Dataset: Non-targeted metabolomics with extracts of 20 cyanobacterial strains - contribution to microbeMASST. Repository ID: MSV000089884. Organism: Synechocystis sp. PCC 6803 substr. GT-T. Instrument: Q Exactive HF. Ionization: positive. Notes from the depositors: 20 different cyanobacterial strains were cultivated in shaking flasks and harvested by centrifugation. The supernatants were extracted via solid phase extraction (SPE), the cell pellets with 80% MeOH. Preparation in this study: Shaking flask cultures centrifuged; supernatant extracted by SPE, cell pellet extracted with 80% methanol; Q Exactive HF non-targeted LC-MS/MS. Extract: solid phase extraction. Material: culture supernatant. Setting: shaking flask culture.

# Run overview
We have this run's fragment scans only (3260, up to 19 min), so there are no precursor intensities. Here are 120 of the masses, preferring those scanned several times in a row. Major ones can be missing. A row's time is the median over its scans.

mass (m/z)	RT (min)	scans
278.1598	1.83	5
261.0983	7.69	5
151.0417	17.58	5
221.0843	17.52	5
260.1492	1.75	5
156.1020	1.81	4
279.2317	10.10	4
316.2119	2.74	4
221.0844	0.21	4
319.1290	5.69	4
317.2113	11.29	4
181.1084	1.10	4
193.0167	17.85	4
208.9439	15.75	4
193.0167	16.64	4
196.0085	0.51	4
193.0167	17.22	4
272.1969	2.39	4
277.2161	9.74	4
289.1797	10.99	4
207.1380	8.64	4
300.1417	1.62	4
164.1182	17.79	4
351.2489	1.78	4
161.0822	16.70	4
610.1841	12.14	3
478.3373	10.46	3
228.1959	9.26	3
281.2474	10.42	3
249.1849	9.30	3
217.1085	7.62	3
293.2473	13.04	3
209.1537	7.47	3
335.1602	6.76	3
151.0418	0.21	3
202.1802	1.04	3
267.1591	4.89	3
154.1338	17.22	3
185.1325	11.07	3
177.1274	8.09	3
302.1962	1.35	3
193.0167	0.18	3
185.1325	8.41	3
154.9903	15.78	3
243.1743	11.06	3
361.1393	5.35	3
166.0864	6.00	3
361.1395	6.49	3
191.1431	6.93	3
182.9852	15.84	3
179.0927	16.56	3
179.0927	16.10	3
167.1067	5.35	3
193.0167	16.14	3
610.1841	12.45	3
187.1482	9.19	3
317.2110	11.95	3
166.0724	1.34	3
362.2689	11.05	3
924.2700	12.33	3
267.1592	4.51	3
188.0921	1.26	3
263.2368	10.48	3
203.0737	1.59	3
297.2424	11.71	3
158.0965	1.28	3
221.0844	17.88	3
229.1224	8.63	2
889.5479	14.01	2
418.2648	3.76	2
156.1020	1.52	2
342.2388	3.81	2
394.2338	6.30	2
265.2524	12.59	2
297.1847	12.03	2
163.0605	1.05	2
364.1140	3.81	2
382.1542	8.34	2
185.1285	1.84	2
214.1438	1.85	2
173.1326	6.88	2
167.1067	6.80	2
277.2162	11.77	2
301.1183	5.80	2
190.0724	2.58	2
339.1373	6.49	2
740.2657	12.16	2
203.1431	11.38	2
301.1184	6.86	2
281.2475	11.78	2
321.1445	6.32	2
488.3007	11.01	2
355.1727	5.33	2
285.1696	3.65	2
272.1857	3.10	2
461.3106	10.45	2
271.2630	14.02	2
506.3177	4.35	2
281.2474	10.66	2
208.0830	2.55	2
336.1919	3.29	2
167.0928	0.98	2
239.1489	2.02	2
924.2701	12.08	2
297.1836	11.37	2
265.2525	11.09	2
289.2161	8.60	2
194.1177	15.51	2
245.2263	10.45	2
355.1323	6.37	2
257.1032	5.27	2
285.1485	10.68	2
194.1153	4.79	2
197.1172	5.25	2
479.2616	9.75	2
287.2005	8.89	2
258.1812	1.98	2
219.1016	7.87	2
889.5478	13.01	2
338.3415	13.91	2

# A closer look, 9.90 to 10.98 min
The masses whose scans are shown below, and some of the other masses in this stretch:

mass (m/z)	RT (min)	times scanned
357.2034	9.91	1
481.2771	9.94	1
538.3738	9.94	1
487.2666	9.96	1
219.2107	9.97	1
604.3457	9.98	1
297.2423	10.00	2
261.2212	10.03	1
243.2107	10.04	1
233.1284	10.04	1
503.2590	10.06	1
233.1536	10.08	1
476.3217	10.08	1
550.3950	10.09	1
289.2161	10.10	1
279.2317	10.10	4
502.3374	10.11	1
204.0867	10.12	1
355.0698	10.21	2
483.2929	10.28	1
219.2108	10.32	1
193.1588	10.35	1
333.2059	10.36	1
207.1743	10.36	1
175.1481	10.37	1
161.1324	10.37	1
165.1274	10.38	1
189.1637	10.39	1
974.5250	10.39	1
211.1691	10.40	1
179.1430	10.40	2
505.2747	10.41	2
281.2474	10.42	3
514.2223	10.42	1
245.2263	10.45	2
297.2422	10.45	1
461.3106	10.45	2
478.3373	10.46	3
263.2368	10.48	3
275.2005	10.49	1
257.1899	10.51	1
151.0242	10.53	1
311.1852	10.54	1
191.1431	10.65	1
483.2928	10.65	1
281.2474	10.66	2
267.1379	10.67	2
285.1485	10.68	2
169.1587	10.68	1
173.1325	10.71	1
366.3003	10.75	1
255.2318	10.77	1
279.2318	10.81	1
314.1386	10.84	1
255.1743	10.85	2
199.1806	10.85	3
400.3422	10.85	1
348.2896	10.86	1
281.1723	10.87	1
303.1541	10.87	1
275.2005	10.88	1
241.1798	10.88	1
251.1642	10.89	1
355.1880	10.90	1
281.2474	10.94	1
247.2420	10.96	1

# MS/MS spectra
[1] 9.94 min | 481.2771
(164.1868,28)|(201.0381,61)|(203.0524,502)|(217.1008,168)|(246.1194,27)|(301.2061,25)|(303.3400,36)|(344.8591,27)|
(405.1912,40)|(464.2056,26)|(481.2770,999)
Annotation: Ion C24H42NaO8+, likely [M+Na]+ of C24H42O8; structure open. A better scan would help confirm this. (p = 0.88).
Peak formulas, by exact mass:
- 481.2770: precursor
- 217.1008: C17H13+
- 203.0524: C6H12NaO6+
- 201.0381: C6H10NaO6+

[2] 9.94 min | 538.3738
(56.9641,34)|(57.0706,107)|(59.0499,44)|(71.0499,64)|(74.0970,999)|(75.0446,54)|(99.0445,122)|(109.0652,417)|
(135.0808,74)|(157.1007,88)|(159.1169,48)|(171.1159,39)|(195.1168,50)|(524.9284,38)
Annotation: Tentative formulas, best first: C30H52NO7+, score 0.84. Top candidate: [M+H]+ of C30H51NO7. Assuming C30H52NO7+: peaks explained: 195.1168 C15H15+, 159.1169 C12H15+, 157.1007 C12H13+, 135.0808 C9H11O+, 109.0652 C7H9O+, 99.0445 C5H7O2+, 75.0446 C3H7O2+, 74.0970 C4H12N+, 71.0499 C4H7O+, 59.0499 C3H7O+, 57.0706 C4H9+. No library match.

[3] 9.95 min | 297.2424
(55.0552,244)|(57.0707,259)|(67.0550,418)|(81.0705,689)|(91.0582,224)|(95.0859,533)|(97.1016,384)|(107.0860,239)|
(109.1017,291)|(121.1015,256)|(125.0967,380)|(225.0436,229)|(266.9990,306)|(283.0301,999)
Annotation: Composition C18H33O3+; not identified further. (p = 1.00).
Peak formulas, by exact mass:
- 125.0967: C8H13O+
- 121.1015: C9H13+
- 109.1017: C8H13+
- 107.0860: C8H11+
- 97.1016: C7H13+
- 95.0859: C7H11+
- 81.0705: C6H9+
- 67.0550: C5H7+
- 57.0707: C4H9+
- 55.0552: C4H7+

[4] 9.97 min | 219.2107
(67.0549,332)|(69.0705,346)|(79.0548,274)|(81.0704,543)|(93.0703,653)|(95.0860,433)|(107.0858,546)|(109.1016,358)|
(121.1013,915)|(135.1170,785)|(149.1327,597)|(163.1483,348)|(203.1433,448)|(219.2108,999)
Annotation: Composition C16H27+; not identified further. (p = 1.00).
Peak formulas, by exact mass:
- 219.2108: precursor
- 163.1483: C12H19+
- 149.1327: C11H17+
- 135.1170: C10H15+
- 121.1013: C9H13+
- 109.1016: C8H13+
- 107.0858: C8H11+
- 95.0860: C7H11+
- 93.0703: C7H9+
- 81.0704: C6H9+
- 79.0548: C6H7+
- 69.0705: C5H9+
- 67.0549: C5H7+

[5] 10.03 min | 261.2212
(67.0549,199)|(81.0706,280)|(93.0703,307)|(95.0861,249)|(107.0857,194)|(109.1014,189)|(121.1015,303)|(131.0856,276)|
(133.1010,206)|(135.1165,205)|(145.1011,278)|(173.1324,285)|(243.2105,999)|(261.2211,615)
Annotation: Composition C18H29O+; not identified further. (p = 1.00). Class: Fatty Acyls.
Peak formulas, by exact mass:
- 261.2211: precursor
- 243.2105: C18H27+
- 173.1324: C13H17+
- 145.1011: C11H13+
- 135.1165: C10H15+
- 133.1010: C10H13+
- 131.0856: C10H11+
- 121.1015: C9H13+
- 109.1014: C8H13+
- 107.0857: C8H11+
- 95.0861: C7H11+
- 93.0703: C7H9+
- 81.0706: C6H9+
- 67.0549: C5H7+

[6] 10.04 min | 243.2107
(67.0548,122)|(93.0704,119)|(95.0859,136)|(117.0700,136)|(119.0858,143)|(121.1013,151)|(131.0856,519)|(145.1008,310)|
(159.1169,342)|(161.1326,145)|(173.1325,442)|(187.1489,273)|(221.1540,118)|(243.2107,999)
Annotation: Composition C18H27+; not identified further. (p = 1.00).
Peak formulas, by exact mass:
- 243.2107: precursor
- 187.1489: C14H19+
- 173.1325: C13H17+
- 161.1326: C12H17+
- 159.1169: C12H15+
- 145.1008: C11H13+
- 131.0856: C10H11+
- 121.1013: C9H13+
- 119.0858: C9H11+
- 117.0700: C9H9+
- 95.0859: C7H11+
- 93.0704: C7H9+
- 67.0548: C5H7+
Ranked candidates for C18H28O [M+H-H2O]+:
- CCC=CCC=CCC=CC=CC(O)CC=CCC (in silico), p=0.04
- CCC=CCC=CC=CC(O)CC=CCC=CCC (in silico), p=0.03
- CCC=CCC=CCC=CCC=CC=CC(O)CC (in silico), p=0.03
- other, p=0.90

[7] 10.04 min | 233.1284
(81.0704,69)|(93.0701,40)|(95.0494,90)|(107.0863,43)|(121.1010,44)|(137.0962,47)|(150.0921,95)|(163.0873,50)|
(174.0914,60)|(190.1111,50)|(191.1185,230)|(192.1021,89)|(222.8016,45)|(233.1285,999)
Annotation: Composition C13H17N2O2+; not identified further. (p = 0.94).
Peak formulas, by exact mass:
- 233.1285: precursor
- 192.1021: C11H14NO2+
- 191.1185: C11H15N2O+
- 190.1111: C11H14N2O+•
- 174.0914: C11H12NO+
- 163.0873: C9H11N2O+
- 150.0921: C9H12NO+
- 137.0962: C9H13O+
- 121.1010: C9H13+
- 107.0863: C8H11+
- 95.0494: C6H7O+
- 93.0701: C7H9+
- 81.0704: C6H9+

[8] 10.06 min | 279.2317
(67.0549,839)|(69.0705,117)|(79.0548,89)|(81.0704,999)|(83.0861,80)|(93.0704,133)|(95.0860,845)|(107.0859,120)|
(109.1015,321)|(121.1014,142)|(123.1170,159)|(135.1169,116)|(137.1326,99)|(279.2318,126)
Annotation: Composition C18H31O2+; not identified further. (p = 1.00).
Peak formulas, by exact mass:
- 279.2318: precursor
- 137.1326: C10H17+
- 135.1169: C10H15+
- 123.1170: C9H15+
- 121.1014: C9H13+
- 109.1015: C8H13+
- 107.0859: C8H11+
- 95.0860: C7H11+
- 93.0704: C7H9+
- 83.0861: C6H11+
- 81.0704: C6H9+
- 79.0548: C6H7+
- 69.0705: C5H9+
- 67.0549: C5H7+

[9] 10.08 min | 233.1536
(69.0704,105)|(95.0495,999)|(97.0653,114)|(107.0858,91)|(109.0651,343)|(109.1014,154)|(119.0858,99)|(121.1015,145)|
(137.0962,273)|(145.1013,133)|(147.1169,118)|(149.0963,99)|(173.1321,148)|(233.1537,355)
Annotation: Composition C15H21O2+; not identified further. (p = 1.00).
Peak formulas, by exact mass:
- 233.1537: precursor
- 173.1321: C13H17+
- 149.0963: C10H13O+
- 147.1169: C11H15+
- 145.1013: C11H13+
- 137.0962: C9H13O+
- 121.1015: C9H13+
- 119.0858: C9H11+
- 109.1014: C8H13+
- 109.0651: C7H9O+
- 107.0858: C8H11+
- 97.0653: C6H9O+
- 95.0495: C6H7O+
- 69.0704: C5H9+

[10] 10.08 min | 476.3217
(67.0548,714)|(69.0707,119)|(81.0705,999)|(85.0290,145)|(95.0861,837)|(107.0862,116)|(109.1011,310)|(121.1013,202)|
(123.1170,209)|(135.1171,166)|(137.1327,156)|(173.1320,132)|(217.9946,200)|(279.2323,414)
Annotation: Ion C24H46NO8+, likely [M+NH4]+ of C24H42O8; structure open. (p = 0.91).
Peak formulas, by exact mass:
- 279.2323: C18H31O2+
- 173.1320: C13H17+
- 137.1327: C10H17+
- 135.1171: C10H15+
- 123.1170: C9H15+
- 121.1013: C9H13+
- 109.1011: C8H13+
- 107.0862: C8H11+
- 95.0861: C7H11+
- 85.0290: C4H5O2+
- 81.0705: C6H9+
- 69.0707: C5H9+
- 67.0548: C5H7+

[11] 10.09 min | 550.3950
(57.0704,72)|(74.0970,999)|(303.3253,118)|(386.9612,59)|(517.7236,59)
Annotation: Small ions: 74.0970 C4H12N+, 57.0704 C4H9+. Tentative formulas, best first: C28H56NO9+, score 0.48. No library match.

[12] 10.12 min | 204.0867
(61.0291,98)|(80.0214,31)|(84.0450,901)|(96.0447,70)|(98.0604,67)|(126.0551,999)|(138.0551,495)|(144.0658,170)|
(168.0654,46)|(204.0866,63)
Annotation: Composition C8H14NO5+; not identified further. (p = 1.00). Class: Organooxygen compounds.
Peak formulas, by exact mass:
- 204.0866: precursor
- 168.0654: C8H10NO3+
- 144.0658: C6H10NO3+
- 138.0551: C7H8NO2+
- 126.0551: C6H8NO2+
- 98.0604: C5H8NO+
- 96.0447: C5H6NO+
- 84.0450: C4H6NO+
- 61.0291: C2H5O2+

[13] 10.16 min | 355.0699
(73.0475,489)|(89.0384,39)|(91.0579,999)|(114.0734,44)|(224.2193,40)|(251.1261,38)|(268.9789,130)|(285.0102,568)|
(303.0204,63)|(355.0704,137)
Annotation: Reads as siloxane background ion. (p = 0.95)

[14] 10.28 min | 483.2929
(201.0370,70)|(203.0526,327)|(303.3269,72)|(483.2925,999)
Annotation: Ion C24H44NaO8+, likely [M+Na]+ of C24H44O8; structure open. A better scan would help confirm this. (p = 0.92).
Peak formulas, by exact mass:
- 483.2925: precursor
- 203.0526: C6H12NaO6+
- 201.0370: C6H10NaO6+

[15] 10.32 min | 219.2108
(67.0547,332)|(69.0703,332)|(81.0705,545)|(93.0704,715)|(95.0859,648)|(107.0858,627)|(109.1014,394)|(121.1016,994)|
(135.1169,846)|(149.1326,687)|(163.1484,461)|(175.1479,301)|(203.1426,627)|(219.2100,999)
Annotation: Composition C16H27+; not identified further. (p = 1.00).
Peak formulas, by exact mass:
- 219.2100: precursor
- 175.1479: C13H19+
- 163.1484: C12H19+
- 149.1326: C11H17+
- 135.1169: C10H15+
- 121.1016: C9H13+
- 109.1014: C8H13+
- 107.0858: C8H11+
- 95.0859: C7H11+
- 93.0704: C7H9+
- 81.0705: C6H9+
- 69.0703: C5H9+
- 67.0547: C5H7+

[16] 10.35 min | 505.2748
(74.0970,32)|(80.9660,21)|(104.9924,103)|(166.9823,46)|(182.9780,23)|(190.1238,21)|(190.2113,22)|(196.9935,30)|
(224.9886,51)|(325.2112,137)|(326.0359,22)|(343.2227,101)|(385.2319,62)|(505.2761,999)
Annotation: Mass differences fit C6H10O5 to 343.2227, C6H12O6 to 325.2112. Small ions: 74.0970 C4H12N+. No confident formula. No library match.

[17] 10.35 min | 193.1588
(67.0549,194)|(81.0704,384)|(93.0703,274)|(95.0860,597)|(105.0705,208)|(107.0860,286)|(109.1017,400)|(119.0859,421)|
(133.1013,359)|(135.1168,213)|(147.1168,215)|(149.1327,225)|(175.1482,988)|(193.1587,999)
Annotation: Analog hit: 12-Hydroxy lauric acid | O=C(O)CCCCCCCCCCCO | [M+H-2H2O]+ | delta +12.0000 | +C. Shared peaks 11, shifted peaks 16. That gives C13H21O+.
Peak formulas, by exact mass:
- 193.1587: precursor
- 175.1482: C13H19+
- 149.1327: C11H17+
- 147.1168: C11H15+
- 135.1168: C10H15+
- 133.1013: C10H13+
- 119.0859: C9H11+
- 109.1017: C8H13+
- 107.0860: C8H11+
- 105.0705: C8H9+
- 95.0860: C7H11+
- 93.0703: C7H9+
- 81.0704: C6H9+
- 67.0549: C5H7+

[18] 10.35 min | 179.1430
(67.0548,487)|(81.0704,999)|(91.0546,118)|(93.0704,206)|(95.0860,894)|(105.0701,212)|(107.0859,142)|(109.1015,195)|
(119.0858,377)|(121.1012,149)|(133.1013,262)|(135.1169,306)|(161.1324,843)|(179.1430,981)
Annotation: Composition C12H19O+; not identified further. (p = 1.00).
Peak formulas, by exact mass:
- 179.1430: precursor
- 161.1324: C12H17+
- 135.1169: C10H15+
- 133.1013: C10H13+
- 121.1012: C9H13+
- 119.0858: C9H11+
- 109.1015: C8H13+
- 107.0859: C8H11+
- 105.0701: C8H9+
- 95.0860: C7H11+
- 93.0704: C7H9+
- 91.0546: C7H7+
- 81.0704: C6H9+
- 67.0548: C5H7+

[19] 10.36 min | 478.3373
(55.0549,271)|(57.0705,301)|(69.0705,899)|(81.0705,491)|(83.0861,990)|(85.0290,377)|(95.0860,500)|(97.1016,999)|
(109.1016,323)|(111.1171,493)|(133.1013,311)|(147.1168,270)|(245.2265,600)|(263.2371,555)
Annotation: Ion formula probably C24H48NO8+. This ion alone may not settle the call. (p = 0.60).
Peak formulas, by exact mass:
- 245.2265: C18H29+
- 147.1168: C11H15+
- 133.1013: C10H13+
- 111.1171: C8H15+
- 109.1016: C8H13+
- 97.1016: C7H13+
- 95.0860: C7H11+
- 85.0290: C4H5O2+
- 83.0861: C6H11+
- 81.0705: C6H9+
- 69.0705: C5H9+
- 57.0705: C4H9+
- 55.0549: C4H7+

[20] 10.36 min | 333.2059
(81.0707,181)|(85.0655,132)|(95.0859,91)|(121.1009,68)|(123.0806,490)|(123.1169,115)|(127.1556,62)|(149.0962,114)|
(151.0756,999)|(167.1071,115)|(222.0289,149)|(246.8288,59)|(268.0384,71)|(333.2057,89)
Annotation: Composition C20H29O4+; not identified further. (p = 0.99).
Peak formulas, by exact mass:
- 333.2057: precursor
- 167.1071: C10H15O2+
- 151.0756: C9H11O2+
- 149.0962: C10H13O+
- 123.1169: C9H15+
- 123.0806: C8H11O+
- 121.1009: C9H13+
- 95.0859: C7H11+
- 85.0655: C5H9O+
- 81.0707: C6H9+
Ranked candidates for C20H28O4 [M+H]+:
- CCOC(=O)C(C)=CCCC1(C)CCc2cc(O)c(C)c(C)c2O1, p=0.10
- CCOC(=O)C(C)=CCCC(C)=CCc1cc(O)c(C)c(C)c1O, p=0.07
- 7'-carboxy-gamma-tocotrienol, CC(=CCCC1(C)CCc2cc(O)c(C)c(C)c2O1)CCC(=O)O, p=0.05
- other, p=0.78

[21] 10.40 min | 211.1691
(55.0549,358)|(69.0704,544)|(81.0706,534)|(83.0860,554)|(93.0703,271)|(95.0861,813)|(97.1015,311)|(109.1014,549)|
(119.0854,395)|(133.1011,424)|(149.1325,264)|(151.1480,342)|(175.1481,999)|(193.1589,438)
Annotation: Likely the lipid FA 13:1;O (C13H24O3, [M+H-H2O]+). (p = 0.74).
Peak formulas, by exact mass:
- 193.1589: C13H21O+
- 175.1481: C13H19+
- 151.1480: C11H19+
- 149.1325: C11H17+
- 133.1011: C10H13+
- 109.1014: C8H13+
- 97.1015: C7H13+
- 95.0861: C7H11+
- 93.0703: C7H9+
- 83.0860: C6H11+
- 81.0706: C6H9+
- 69.0704: C5H9+
- 55.0549: C4H7+

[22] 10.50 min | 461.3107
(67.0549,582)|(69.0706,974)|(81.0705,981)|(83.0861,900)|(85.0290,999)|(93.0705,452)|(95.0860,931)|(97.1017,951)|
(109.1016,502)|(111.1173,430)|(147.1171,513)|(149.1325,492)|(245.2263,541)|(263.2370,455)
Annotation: Ion formula probably C24H45O8+. (p = 0.89).
Peak formulas, by exact mass:
- 263.2370: C18H31O+
- 245.2263: C18H29+
- 149.1325: C11H17+
- 147.1171: C11H15+
- 111.1173: C8H15+
- 109.1016: C8H13+
- 97.1017: C7H13+
- 95.0860: C7H11+
- 93.0705: C7H9+
- 85.0290: C4H5O2+
- 83.0861: C6H11+
- 81.0705: C6H9+
- 69.0706: C5H9+
- 67.0549: C5H7+

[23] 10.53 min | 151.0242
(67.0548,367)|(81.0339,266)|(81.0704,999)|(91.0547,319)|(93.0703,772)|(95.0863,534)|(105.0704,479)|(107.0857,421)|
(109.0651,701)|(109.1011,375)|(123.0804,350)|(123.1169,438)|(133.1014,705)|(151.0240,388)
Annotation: Small ions: 81.0339 C5H5O+. No confident formula. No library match.

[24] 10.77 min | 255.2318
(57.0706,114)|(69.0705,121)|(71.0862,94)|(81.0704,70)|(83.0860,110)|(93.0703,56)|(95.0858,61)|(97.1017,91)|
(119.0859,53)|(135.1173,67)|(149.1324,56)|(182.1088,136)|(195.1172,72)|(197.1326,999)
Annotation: Composition C16H31O2+; not identified further. Some main peaks are unassigned, so the spectrum may be mixed.

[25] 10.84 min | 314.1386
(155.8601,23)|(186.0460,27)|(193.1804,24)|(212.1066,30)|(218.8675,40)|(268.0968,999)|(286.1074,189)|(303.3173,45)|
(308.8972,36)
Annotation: [M+H]+ of C18H19NO4, probably Coumarin 314, CCOC(=O)c1cc2cc3c4c(c2oc1=O)CCCN4CCC3. (p = 0.89).
Peak formulas, by exact mass:
- 286.1074: C16H16NO4+
- 268.0968: C16H14NO3+
Ranked candidates for C18H19NO4 [M+H]+:
- Coumarin 314, CCOC(=O)c1cc2cc3c4c(c2oc1=O)CCCN4CCC3, p=0.89
- other, p=0.11

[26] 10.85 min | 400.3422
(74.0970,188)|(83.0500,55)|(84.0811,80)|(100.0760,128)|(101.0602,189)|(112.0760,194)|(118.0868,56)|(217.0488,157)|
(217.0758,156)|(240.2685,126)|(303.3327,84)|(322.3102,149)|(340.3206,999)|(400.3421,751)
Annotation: Composition C23H46NO4+; not identified further.

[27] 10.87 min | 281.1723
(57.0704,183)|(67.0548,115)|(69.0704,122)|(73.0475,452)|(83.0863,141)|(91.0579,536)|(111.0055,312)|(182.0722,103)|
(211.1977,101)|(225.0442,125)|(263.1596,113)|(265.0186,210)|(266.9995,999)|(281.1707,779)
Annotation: Reads as siloxane background ion. (p = 0.95)

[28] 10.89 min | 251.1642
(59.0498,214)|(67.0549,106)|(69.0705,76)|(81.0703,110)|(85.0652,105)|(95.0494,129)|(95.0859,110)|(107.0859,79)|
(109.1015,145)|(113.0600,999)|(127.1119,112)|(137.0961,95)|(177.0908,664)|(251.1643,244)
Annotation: Ion C15H23O3+, likely [M+H]+ of C15H22O3; structure open. (p = 0.82).
Peak formulas, by exact mass:
- 251.1643: precursor
- 177.0908: C11H13O2+
- 137.0961: C9H13O+
- 127.1119: C8H15O+
- 113.0600: C6H9O2+
- 109.1015: C8H13+
- 107.0859: C8H11+
- 95.0859: C7H11+
- 95.0494: C6H7O+
- 85.0652: C5H9O+
- 81.0703: C6H9+
- 69.0705: C5H9+
- 67.0549: C5H7+
- 59.0498: C3H7O+
Ranked candidates for C15H22O3 [M+H]+:
- Heliannuol D, Cc1cc2c(cc1O)C(C)CCC(C(C)(C)O)O2, p=0.09
- Heliannuol A, Cc1cc2c(cc1O)C(C)CCC(O)C(C)(C)O2, p=0.04
- Cc1c(O)ccc2c1C(C)CCC(C(C)(C)O)O2, p=0.03
- other, p=0.84

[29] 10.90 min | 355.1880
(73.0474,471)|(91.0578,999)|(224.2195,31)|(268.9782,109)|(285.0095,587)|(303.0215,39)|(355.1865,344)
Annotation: Reads as siloxane background ion. (p = 0.95)

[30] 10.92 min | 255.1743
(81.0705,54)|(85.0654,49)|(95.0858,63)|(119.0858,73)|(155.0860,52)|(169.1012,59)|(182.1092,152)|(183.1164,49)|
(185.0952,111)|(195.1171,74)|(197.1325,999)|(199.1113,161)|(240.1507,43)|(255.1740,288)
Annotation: Composition C18H23O+; not identified further. (p = 0.99).
Peak formulas, by exact mass:
- 255.1740: precursor
- 199.1113: C14H15O+
- 197.1325: C15H17+
- 195.1171: C15H15+
- 183.1164: C14H15+
- 182.1092: C14H14+•
- 169.1012: C13H13+
- 155.0860: C12H11+
- 119.0858: C9H11+
- 95.0858: C7H11+
- 85.0654: C5H9O+
- 81.0705: C6H9+

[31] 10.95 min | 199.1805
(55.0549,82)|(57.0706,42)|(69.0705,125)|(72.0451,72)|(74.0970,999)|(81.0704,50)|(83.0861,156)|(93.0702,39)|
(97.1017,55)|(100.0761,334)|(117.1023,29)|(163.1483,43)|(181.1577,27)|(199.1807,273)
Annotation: Ion C11H23N2O+, likely [M+H]+ of C11H22N2O; structure open. (p = 0.94). Class: Organic carbonic acids and derivatives.
Peak formulas, by exact mass:
- 199.1807: precursor
- 100.0761: C5H10NO+
- 97.1017: C7H13+
- 83.0861: C6H11+
- 81.0704: C6H9+
- 74.0970: C4H12N+
- 72.0451: C3H6NO+
- 69.0705: C5H9+
- 57.0706: C4H9+
- 55.0549: C4H7+
Ranked candidates for C11H22N2O [M+H]+:
- 3-cyclohexyl-1,1-diethylurea, CCN(CC)C(=O)NC1CCCCC1, p=0.20
- other, p=0.80

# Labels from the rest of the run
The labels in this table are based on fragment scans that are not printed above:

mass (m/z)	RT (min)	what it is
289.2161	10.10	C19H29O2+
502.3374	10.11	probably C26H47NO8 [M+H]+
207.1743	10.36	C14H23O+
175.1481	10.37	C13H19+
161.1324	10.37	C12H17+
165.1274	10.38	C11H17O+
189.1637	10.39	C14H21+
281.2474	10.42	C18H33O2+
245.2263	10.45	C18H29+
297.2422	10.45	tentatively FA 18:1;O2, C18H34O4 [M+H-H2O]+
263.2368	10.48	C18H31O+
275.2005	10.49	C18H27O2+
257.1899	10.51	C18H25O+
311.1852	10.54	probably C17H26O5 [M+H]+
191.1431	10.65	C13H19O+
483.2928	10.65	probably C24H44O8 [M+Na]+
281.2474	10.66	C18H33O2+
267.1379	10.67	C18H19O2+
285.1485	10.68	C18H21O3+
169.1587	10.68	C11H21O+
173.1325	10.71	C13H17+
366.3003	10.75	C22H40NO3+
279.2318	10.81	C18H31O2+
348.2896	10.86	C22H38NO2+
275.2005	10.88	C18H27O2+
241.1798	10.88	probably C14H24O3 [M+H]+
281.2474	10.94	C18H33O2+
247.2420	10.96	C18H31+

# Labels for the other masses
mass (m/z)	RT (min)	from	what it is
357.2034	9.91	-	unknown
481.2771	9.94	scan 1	probably C24H42O8 [M+Na]+
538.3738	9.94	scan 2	unknown
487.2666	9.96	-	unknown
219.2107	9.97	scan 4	C16H27+
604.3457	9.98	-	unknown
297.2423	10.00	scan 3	C18H33O3+
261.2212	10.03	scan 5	C18H29O+
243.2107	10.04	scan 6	C18H27+
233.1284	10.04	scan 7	C13H17N2O2+
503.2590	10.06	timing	probably [M+2Na-H]+ of the molecule that gives 476.3217 (C24H42O8)
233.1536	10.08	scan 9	C15H21O2+
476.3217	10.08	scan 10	probably C24H42O8 [M+NH4]+
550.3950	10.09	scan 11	unknown
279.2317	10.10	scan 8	C18H31O2+
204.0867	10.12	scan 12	C8H14NO5+
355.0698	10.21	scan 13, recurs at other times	probably a siloxane background ion (perhaps background, or a peak's tail)
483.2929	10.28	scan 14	probably C24H44O8 [M+Na]+
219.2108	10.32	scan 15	C16H27+
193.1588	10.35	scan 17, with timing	probably [M+H-2H2O]+ of the molecule that gives 211.1691 (likely FA 13:1;O)
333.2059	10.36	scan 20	C20H29O4+
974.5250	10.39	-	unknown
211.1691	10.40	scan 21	likely FA 13:1;O, C13H24O3 [M+H-H2O]+
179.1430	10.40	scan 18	C12H19O+
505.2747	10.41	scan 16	unknown
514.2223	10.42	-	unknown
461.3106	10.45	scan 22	tentatively C24H45O8+
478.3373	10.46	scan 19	tentatively C24H48NO8+
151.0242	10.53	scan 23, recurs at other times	unknown (perhaps background, or a peak's tail)
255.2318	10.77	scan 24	probably C16H31O2+ (the spectrum may be mixed)
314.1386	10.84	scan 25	likely Coumarin 314, C18H19NO4 [M+H]+, usually a lab contaminant
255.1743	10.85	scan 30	C18H23O+
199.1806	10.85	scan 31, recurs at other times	probably C11H22N2O [M+H]+ (perhaps background, or a peak's tail)
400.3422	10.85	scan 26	probably C23H46NO4+
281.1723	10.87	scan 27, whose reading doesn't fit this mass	unknown
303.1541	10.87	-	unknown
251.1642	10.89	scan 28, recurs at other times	probably C15H22O3 [M+H]+ (perhaps background, or a peak's tail)
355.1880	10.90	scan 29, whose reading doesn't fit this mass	unknown

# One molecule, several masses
- At 10.08 min, 2 masses probably come from one molecule, C24H42O8: 476.3217 [M+NH4]+ and 503.2590 [M+2Na-H]+.
- At 10.40 min, 2 masses probably come from one molecule, likely FA 13:1;O (C13H24O3): 211.1691 [M+H-H2O]+ and 193.1588 [M+H-2H2O]+.